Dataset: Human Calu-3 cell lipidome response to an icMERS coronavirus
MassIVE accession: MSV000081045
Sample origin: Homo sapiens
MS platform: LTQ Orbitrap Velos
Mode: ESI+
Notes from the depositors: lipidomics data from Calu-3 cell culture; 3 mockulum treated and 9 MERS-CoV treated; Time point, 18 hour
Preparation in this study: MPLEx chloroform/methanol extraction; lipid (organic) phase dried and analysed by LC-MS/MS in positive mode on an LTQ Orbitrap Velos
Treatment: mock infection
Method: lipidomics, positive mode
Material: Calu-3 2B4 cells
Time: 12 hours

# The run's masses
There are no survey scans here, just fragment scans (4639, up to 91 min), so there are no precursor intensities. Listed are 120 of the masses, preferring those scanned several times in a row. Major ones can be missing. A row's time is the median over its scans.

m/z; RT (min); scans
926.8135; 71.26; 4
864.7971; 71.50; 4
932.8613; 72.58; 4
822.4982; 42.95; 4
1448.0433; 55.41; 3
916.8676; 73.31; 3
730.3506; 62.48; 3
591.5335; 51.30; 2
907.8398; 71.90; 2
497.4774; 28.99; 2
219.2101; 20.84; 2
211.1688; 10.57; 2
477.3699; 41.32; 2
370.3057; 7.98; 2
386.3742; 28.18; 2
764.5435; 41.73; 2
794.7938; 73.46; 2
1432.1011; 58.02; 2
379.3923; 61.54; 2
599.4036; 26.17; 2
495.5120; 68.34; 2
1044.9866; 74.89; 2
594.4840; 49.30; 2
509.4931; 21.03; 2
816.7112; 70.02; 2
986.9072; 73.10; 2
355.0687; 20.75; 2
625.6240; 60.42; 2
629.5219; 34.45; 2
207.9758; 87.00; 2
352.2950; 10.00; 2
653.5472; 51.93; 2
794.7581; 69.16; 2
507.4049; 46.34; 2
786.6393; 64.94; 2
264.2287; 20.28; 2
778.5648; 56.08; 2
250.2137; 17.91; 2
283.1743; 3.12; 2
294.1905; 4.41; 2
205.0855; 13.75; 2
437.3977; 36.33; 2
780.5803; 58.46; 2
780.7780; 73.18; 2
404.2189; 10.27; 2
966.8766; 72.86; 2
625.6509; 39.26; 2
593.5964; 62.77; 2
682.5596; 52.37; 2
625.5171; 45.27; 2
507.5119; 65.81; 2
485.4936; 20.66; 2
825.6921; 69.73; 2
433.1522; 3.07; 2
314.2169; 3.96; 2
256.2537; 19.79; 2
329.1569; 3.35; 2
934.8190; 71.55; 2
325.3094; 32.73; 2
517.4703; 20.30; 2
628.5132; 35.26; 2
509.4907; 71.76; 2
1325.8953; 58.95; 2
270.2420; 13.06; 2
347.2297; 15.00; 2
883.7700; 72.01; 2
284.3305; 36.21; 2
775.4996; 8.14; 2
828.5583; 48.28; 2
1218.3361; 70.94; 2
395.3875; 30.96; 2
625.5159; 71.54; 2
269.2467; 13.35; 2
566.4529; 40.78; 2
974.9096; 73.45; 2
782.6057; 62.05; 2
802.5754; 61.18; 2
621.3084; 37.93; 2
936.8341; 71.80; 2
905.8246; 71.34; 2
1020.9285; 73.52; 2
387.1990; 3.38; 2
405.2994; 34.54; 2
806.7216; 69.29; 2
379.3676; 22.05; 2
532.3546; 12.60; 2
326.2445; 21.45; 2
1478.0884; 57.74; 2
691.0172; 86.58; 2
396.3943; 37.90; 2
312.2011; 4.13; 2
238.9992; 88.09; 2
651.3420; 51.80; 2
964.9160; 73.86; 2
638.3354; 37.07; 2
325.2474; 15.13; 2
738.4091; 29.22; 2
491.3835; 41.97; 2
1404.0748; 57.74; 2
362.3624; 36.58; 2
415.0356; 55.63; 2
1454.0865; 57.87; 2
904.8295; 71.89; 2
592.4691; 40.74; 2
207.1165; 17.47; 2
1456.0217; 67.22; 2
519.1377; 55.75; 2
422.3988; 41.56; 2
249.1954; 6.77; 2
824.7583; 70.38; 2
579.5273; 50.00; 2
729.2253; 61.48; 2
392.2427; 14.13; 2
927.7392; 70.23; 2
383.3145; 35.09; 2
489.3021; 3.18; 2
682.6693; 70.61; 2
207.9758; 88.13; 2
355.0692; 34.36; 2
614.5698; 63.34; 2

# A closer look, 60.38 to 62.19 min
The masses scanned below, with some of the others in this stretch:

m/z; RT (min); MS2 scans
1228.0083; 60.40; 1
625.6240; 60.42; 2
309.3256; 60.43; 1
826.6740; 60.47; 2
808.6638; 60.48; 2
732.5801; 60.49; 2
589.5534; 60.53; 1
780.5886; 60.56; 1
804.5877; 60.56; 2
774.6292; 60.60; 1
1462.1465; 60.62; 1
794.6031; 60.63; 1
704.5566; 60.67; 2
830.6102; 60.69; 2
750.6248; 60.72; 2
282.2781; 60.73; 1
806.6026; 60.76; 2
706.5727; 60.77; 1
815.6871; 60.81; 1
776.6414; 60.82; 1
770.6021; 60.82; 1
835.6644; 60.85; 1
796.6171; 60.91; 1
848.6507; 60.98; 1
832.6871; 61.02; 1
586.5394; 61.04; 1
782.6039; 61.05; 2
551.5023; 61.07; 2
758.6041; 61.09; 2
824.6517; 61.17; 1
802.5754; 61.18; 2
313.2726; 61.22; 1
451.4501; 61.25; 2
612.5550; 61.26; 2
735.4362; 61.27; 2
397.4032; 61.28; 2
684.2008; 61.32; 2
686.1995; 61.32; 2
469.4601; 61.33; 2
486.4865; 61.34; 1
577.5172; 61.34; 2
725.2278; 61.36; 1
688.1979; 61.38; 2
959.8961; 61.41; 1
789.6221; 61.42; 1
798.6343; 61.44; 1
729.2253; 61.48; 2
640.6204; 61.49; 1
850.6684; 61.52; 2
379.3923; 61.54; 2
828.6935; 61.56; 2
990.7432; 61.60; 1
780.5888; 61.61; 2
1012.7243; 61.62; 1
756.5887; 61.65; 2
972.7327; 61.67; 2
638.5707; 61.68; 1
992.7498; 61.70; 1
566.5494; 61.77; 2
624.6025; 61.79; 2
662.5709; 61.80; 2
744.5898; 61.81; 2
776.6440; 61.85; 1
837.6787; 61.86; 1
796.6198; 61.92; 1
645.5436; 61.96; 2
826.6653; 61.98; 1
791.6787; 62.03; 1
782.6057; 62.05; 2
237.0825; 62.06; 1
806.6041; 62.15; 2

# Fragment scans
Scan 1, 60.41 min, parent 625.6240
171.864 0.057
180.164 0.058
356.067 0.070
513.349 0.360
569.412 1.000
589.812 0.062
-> Likely inorganic or metal-containing ion. A better scan would help confirm this.

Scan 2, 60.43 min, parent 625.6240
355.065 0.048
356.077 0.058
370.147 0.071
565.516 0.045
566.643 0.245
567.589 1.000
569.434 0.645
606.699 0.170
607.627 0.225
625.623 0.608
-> Likely inorganic or metal-containing ion. A better scan would help confirm this.

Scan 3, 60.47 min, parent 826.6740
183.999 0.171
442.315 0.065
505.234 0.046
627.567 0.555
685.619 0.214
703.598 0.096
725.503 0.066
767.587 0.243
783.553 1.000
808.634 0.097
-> Tentative composition C48H92NO9+. A better scan would help confirm this.

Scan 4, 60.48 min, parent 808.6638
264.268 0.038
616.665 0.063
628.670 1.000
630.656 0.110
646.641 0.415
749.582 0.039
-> The ion is C48H90NO8+. A better scan would help confirm this.

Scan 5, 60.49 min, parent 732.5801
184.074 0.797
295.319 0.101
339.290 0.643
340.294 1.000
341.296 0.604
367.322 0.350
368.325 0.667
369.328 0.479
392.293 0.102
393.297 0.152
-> Unassigned.

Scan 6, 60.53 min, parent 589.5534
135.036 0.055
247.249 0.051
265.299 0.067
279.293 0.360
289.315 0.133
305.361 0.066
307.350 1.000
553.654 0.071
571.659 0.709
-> The ion is C39H73O3+. A better scan would help confirm this.

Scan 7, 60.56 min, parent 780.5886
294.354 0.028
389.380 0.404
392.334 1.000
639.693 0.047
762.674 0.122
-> Tentative composition C45H83NO7P+.

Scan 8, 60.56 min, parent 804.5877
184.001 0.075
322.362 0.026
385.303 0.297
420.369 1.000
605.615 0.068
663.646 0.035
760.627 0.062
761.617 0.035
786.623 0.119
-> The ion is C47H83NO7P+. A better scan would help confirm this.

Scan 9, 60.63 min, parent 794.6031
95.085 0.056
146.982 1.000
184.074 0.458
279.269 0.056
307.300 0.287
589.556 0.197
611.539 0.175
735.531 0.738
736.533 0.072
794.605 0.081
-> Tentatively the lipid PC O-36:2 (C44H86NO7P, [M+Na]+).
Annotated peaks: 95.085 C7H11+ | 146.982 C2H5NaO4P+ | 279.269 C19H35O+ | 307.300 C21H39O+ | 735.531 C41H77NaO7P+ loss of C3H9N | 794.605 precursor

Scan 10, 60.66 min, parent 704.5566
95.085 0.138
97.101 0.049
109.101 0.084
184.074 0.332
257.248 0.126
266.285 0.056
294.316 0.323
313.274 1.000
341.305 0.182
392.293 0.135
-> Tentatively the lipid PE O-34:1 (C39H78NO7P, [M+H]+).
Annotated peaks: 95.085 C7H11+ | 97.101 C7H13+ | 109.101 C8H13+ | 184.074 C5H15NO4P+ | 257.248 C16H33O2+ | 266.285 C18H36N+ | 294.316 C20H40N+ | 313.274 C19H37O3+ | 341.305 C21H41O3+ | 392.293 C20H43NO4P+

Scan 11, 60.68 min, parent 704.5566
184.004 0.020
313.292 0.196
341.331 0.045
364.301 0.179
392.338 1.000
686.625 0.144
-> The ion is C39H79NO7P+. A better scan would help confirm this.

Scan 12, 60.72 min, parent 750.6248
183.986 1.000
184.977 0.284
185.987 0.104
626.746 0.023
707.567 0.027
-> Tentative composition C42H87NO7P+. What was isolated is the M+2 isotope of that ion.

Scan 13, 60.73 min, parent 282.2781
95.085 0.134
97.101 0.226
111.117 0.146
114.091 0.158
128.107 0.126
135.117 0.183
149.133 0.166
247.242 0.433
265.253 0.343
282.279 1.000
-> Tentatively the lipid FA 18:1 amide (C18H35NO, [M+H]+).
Annotated peaks: 95.085 C7H11+ loss of C11H25NO | 97.101 C7H13+ loss of C11H23NO | 111.117 C8H15+ loss of C10H21NO | 114.091 C6H12NO+ loss of C12H24 | 128.107 C7H14NO+ loss of C11H22 | 135.117 C10H15+ | 149.133 C11H17+ | 247.242 C18H31+ loss of H2O + NH3 | 265.253 C18H33O+ loss of NH3 | 282.279 precursor

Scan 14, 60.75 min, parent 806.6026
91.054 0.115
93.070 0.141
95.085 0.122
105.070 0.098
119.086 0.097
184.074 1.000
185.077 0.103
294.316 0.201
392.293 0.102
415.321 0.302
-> Tentative composition C47H85NO7P+.
Annotated peaks: 91.054 C7H7+ | 93.070 C7H9+ | 95.085 C7H11+ | 105.070 C8H9+ | 119.086 C9H11+ | 184.074 C5H15NO4P+ | 294.316 C20H40N+ | 392.293 C20H43NO4P+ | 415.321 C27H43O3+

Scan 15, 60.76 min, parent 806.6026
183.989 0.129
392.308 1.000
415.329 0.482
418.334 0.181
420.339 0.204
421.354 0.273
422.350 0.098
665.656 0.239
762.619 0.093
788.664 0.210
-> Tentative composition C47H85NO7P+.

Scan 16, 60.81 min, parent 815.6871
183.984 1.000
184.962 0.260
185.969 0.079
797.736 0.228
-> Tentative composition C47H94N2O6P+. What was isolated is the M+2 isotope of that ion.

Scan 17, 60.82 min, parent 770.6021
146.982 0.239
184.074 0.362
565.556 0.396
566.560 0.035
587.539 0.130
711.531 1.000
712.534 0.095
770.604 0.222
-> Tentative composition C42H86NNaO7P+. Likely class: Glycerophospholipids.
Annotated peaks: 146.982 C2H5NaO4P+ | 565.556 C37H73O3+ | 711.531 C39H77NaO7P+ loss of C3H9N | 770.604 precursor

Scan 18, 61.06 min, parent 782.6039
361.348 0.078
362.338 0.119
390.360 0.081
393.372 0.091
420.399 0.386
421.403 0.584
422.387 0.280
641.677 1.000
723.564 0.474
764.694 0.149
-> Tentative composition C45H85NO7P+. A better scan would help confirm this.

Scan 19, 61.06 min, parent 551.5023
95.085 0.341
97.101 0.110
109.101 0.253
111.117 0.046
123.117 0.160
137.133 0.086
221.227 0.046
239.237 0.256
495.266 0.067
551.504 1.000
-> The ion is C35H67O4+. Likely class: Glycerolipids.
Annotated peaks: 95.085 C7H11+ | 97.101 C7H13+ | 109.101 C8H13+ | 111.117 C8H15+ | 123.117 C9H15+ | 137.133 C10H17+ | 221.227 C16H29+ | 239.237 C16H31O+ | 551.504 precursor

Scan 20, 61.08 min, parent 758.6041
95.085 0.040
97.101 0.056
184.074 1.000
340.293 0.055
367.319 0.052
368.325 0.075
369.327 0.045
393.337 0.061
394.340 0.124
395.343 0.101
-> Tentative composition C43H85NO7P+. Likely class: Glycerophospholipids.
Annotated peaks: 95.085 C7H11+ | 97.101 C7H13+ | 184.074 C5H15NO4P+ | 393.337 C25H45O3+

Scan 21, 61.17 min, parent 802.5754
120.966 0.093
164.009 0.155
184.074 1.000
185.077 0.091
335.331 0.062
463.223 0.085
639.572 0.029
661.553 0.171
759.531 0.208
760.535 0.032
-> Formula only (level 4): ion C47H81NO7P+; adduct uncertain.
Annotated peaks: 184.074 C5H15NO4P+ | 335.331 C23H43O+ | 759.531 C45H76O7P+ loss of C2H5N

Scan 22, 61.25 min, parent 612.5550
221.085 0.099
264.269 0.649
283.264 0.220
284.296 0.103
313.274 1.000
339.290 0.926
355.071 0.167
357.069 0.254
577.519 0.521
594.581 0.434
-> The ion is C37H74NO5+. Likely class: Glycerolipids.
Annotated peaks: 264.269 C18H34N+ | 283.264 C18H35O2+ | 313.274 C19H37O3+ | 339.290 C21H39O3+ | 577.519 C37H69O4+ loss of H2O + NH3

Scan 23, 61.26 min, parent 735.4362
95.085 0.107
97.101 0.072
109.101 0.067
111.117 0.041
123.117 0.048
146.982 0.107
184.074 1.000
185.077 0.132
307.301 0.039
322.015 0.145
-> Small ions: 109.101 C8H13+, 97.101 C7H13+, 95.085 C7H11+.

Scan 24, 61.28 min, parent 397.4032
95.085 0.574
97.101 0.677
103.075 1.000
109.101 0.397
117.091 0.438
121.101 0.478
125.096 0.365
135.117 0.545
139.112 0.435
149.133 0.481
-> Tentative composition C26H53O2+. Likely class: Fatty Acyls.
Annotated peaks: 95.085 C7H11+ | 97.101 C7H13+ | 103.075 C5H11O2+ | 109.101 C8H13+ | 117.091 C6H13O2+ | 121.101 C9H13+ | 125.096 C8H13O+ | 135.117 C10H15+ | 139.112 C9H15O+ | 149.133 C11H17+

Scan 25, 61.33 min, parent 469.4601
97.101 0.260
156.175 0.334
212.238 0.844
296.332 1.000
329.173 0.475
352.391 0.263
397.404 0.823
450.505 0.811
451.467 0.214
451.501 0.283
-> Tentative composition C30H61O3+. A better scan would help confirm this.

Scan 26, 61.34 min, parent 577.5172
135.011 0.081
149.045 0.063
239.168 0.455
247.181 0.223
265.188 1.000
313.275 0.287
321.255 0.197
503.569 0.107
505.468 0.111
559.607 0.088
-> Tentative composition C37H69O4+.

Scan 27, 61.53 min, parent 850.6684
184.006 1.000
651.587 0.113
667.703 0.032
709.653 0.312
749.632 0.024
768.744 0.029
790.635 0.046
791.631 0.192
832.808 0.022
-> Tentative composition C50H93NO7P+. A better scan would help confirm this.

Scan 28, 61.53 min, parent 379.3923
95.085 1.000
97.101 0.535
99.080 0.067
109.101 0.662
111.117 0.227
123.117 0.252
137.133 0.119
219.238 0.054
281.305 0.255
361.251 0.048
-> The ion is C26H51O+.
Annotated peaks: 95.085 C7H11+ | 97.101 C7H13+ | 99.080 C6H11O+ | 109.101 C8H13+ | 111.117 C8H15+ | 123.117 C9H15+ | 137.133 C10H17+

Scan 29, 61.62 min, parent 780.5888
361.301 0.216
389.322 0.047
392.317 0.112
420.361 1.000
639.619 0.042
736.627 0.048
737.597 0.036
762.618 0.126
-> The ion is C45H83NO7P+. Likely class: Glycerophospholipids. A better scan would help confirm this.
Annotated peaks: 392.317 C24H42NO3+ | 420.361 C23H51NO3P+

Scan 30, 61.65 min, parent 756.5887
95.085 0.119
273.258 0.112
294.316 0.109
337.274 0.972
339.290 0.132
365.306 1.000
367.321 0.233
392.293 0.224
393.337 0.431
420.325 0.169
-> The ion is C43H83NO7P+. Likely class: Glycerophospholipids.
Annotated peaks: 95.085 C7H11+ | 273.258 C20H33+ | 294.316 C20H40N+ | 337.274 C21H37O3+ | 339.290 C21H39O3+ | 365.306 C23H41O3+ | 367.321 C23H43O3+ | 392.293 C20H43NO4P+ | 393.337 C25H45O3+ | 420.325 C22H47NO4P+

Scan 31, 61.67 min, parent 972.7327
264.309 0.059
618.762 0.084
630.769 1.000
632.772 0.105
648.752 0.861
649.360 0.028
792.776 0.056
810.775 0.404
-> The ion is C54H102NO13+. A better scan would help confirm this.

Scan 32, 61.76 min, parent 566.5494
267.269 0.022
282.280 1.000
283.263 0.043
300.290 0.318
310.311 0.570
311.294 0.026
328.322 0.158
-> Likely formula C36H71NO3 ([M+H]+, ion C36H72NO3+). Likely class: Fatty Acyls.
Chance of each structure for C36H71NO3 [M+H]+: N-hexadecanoyl-N-(2-hydroxyethyl)octadecanamide, CCCCCCCCCCCCCCCCCC(=O)N(CCO)C(=O)CCCCCCCCCCCCCCC: 0.06 | CCCCCCCCCCCCCCCCCC(=O)NCCOC(=O)CCCCCCCCCCCCCCC (in silico): 0.03 | CCCCCCCCCCCCCCCCCC(=O)OCCNC(=O)CCCCCCCCCCCCCCC (in silico): 0.03 | something else: 0.88
Annotated peaks: 282.280 C18H36NO+ | 283.263 C18H35O2+ | 300.290 C18H38NO2+ | 310.311 C20H40NO+ | 328.322 C20H42NO2+

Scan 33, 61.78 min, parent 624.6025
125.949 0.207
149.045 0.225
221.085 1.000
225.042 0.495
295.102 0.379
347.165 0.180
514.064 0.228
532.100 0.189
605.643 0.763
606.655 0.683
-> Likely siloxane background ion. A better scan would help confirm this.

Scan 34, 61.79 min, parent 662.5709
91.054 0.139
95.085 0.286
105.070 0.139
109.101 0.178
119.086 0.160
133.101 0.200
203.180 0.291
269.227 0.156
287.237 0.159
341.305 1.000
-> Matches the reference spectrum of DG 18:0_20:4: C41H72O5, ion [M+NH4]+. Double-bond positions are not determined. Belongs to diacylglycerol.
Annotated peaks: 91.054 C7H7+ | 95.085 C7H11+ | 105.070 C8H9+ | 109.101 C8H13+ | 119.086 C9H11+ | 133.101 C10H13+ | 203.180 C15H23+ | 269.227 C20H29+ | 287.237 C20H31O+ | 341.305 C21H41O3+

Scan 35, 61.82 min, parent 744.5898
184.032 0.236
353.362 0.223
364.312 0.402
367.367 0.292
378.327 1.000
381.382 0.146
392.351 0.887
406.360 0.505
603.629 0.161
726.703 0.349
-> Tentative composition C42H83NO7P+. A better scan would help confirm this.

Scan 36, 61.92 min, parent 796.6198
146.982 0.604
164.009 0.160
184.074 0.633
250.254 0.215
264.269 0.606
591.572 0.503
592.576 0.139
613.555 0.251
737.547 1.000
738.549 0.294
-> Tentative composition C44H88NNaO7P+. Likely class: Glycerophospholipids. A better scan would help confirm this.
Annotated peaks: 146.982 C2H5NaO4P+ | 164.009 C2H8NNaO4P+ | 250.254 C17H32N+ | 264.269 C18H34N+ | 591.572 C39H75O3+ | 737.547 C41H79NaO7P+ loss of C3H9N

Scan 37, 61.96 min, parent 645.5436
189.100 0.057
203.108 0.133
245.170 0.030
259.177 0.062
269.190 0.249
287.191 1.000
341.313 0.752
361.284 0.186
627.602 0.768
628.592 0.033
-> Tentative composition C41H73O5+. A better scan would help confirm this. Some main peaks are unassigned, so the spectrum may be mixed.

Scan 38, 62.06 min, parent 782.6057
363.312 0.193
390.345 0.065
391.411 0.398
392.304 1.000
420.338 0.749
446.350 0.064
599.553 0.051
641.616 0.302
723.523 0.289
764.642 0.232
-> The ion is C45H85NO7P+. A better scan would help confirm this.

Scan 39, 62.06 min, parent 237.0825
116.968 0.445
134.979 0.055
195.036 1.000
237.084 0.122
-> Likely inorganic or metal-containing ion.

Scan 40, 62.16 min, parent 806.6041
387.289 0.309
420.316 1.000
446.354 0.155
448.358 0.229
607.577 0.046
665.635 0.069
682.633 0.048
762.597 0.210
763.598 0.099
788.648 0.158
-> Tentative composition C47H85NO7P+. Likely class: Glycerophospholipids.
Annotated peaks: 387.289 C25H39O3+

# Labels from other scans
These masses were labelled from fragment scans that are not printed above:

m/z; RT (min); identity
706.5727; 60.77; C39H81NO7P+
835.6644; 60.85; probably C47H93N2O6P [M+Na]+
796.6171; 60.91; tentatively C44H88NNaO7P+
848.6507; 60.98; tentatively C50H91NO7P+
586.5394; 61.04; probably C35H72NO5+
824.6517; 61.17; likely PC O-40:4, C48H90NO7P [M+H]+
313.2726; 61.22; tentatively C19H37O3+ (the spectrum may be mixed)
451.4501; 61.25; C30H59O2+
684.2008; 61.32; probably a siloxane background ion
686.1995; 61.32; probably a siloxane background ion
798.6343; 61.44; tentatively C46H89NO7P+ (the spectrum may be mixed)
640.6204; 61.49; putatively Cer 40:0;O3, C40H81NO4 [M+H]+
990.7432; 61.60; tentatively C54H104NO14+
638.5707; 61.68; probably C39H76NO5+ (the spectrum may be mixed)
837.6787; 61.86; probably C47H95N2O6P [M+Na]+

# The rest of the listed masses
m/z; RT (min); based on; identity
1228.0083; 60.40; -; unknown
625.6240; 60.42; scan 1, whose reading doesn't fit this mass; unknown
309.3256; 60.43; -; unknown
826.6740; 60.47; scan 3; tentatively C48H92NO9+
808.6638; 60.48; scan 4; probably C48H90NO8+
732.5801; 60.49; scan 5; unknown
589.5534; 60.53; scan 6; probably C39H73O3+
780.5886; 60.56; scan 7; tentatively C45H83NO7P+
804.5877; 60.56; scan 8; probably C47H83NO7P+
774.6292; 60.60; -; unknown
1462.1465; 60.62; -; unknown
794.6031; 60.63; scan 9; tentatively PC O-36:2, C44H86NO7P [M+Na]+
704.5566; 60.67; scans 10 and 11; tentatively PE O-34:1, C39H78NO7P [M+H]+
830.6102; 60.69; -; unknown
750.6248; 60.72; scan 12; perhaps an isotope peak of C42H87NO7P+
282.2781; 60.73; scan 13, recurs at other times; tentatively FA 18:1 amide, C18H35NO [M+H]+, usually a lab contaminant (perhaps background, or a peak's tail)
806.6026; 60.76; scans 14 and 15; tentatively C47H85NO7P+
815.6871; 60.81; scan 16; perhaps an isotope peak of C47H94N2O6P+
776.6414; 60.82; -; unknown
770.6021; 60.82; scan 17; tentatively C42H86NNaO7P+
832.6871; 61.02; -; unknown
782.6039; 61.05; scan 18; tentatively C45H85NO7P+
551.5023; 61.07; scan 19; C35H67O4+
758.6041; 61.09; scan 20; tentatively C43H85NO7P+
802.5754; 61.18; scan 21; C47H81NO7P+
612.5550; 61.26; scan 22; C37H74NO5+
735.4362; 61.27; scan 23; unknown
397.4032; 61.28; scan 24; tentatively C26H53O2+
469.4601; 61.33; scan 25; tentatively C30H61O3+
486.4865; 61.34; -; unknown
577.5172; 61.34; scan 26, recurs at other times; tentatively C37H69O4+ (perhaps background, or a peak's tail)
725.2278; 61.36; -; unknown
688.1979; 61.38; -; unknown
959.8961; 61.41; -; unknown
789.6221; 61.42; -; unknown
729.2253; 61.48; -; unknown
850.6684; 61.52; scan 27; tentatively C50H93NO7P+
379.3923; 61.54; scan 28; C26H51O+
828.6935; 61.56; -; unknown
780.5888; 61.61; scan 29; probably C45H83NO7P+
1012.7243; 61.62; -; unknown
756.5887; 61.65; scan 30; C43H83NO7P+
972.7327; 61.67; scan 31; probably C54H102NO13+
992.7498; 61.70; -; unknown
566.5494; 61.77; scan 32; probably C36H71NO3 [M+H]+
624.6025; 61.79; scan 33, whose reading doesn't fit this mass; unknown
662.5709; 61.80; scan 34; putatively DG 18:0_20:4, C41H72O5 [M+NH4]+
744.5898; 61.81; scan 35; tentatively C42H83NO7P+
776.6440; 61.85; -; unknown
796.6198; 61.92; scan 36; tentatively C44H88NNaO7P+
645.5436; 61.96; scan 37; tentatively C41H73O5+ (the spectrum may be mixed)
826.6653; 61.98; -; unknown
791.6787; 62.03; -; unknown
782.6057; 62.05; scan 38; probably C45H85NO7P+
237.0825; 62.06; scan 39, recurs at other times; probably an inorganic or metal-containing ion (perhaps background, or a peak's tail)
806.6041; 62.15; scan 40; tentatively C47H85NO7P+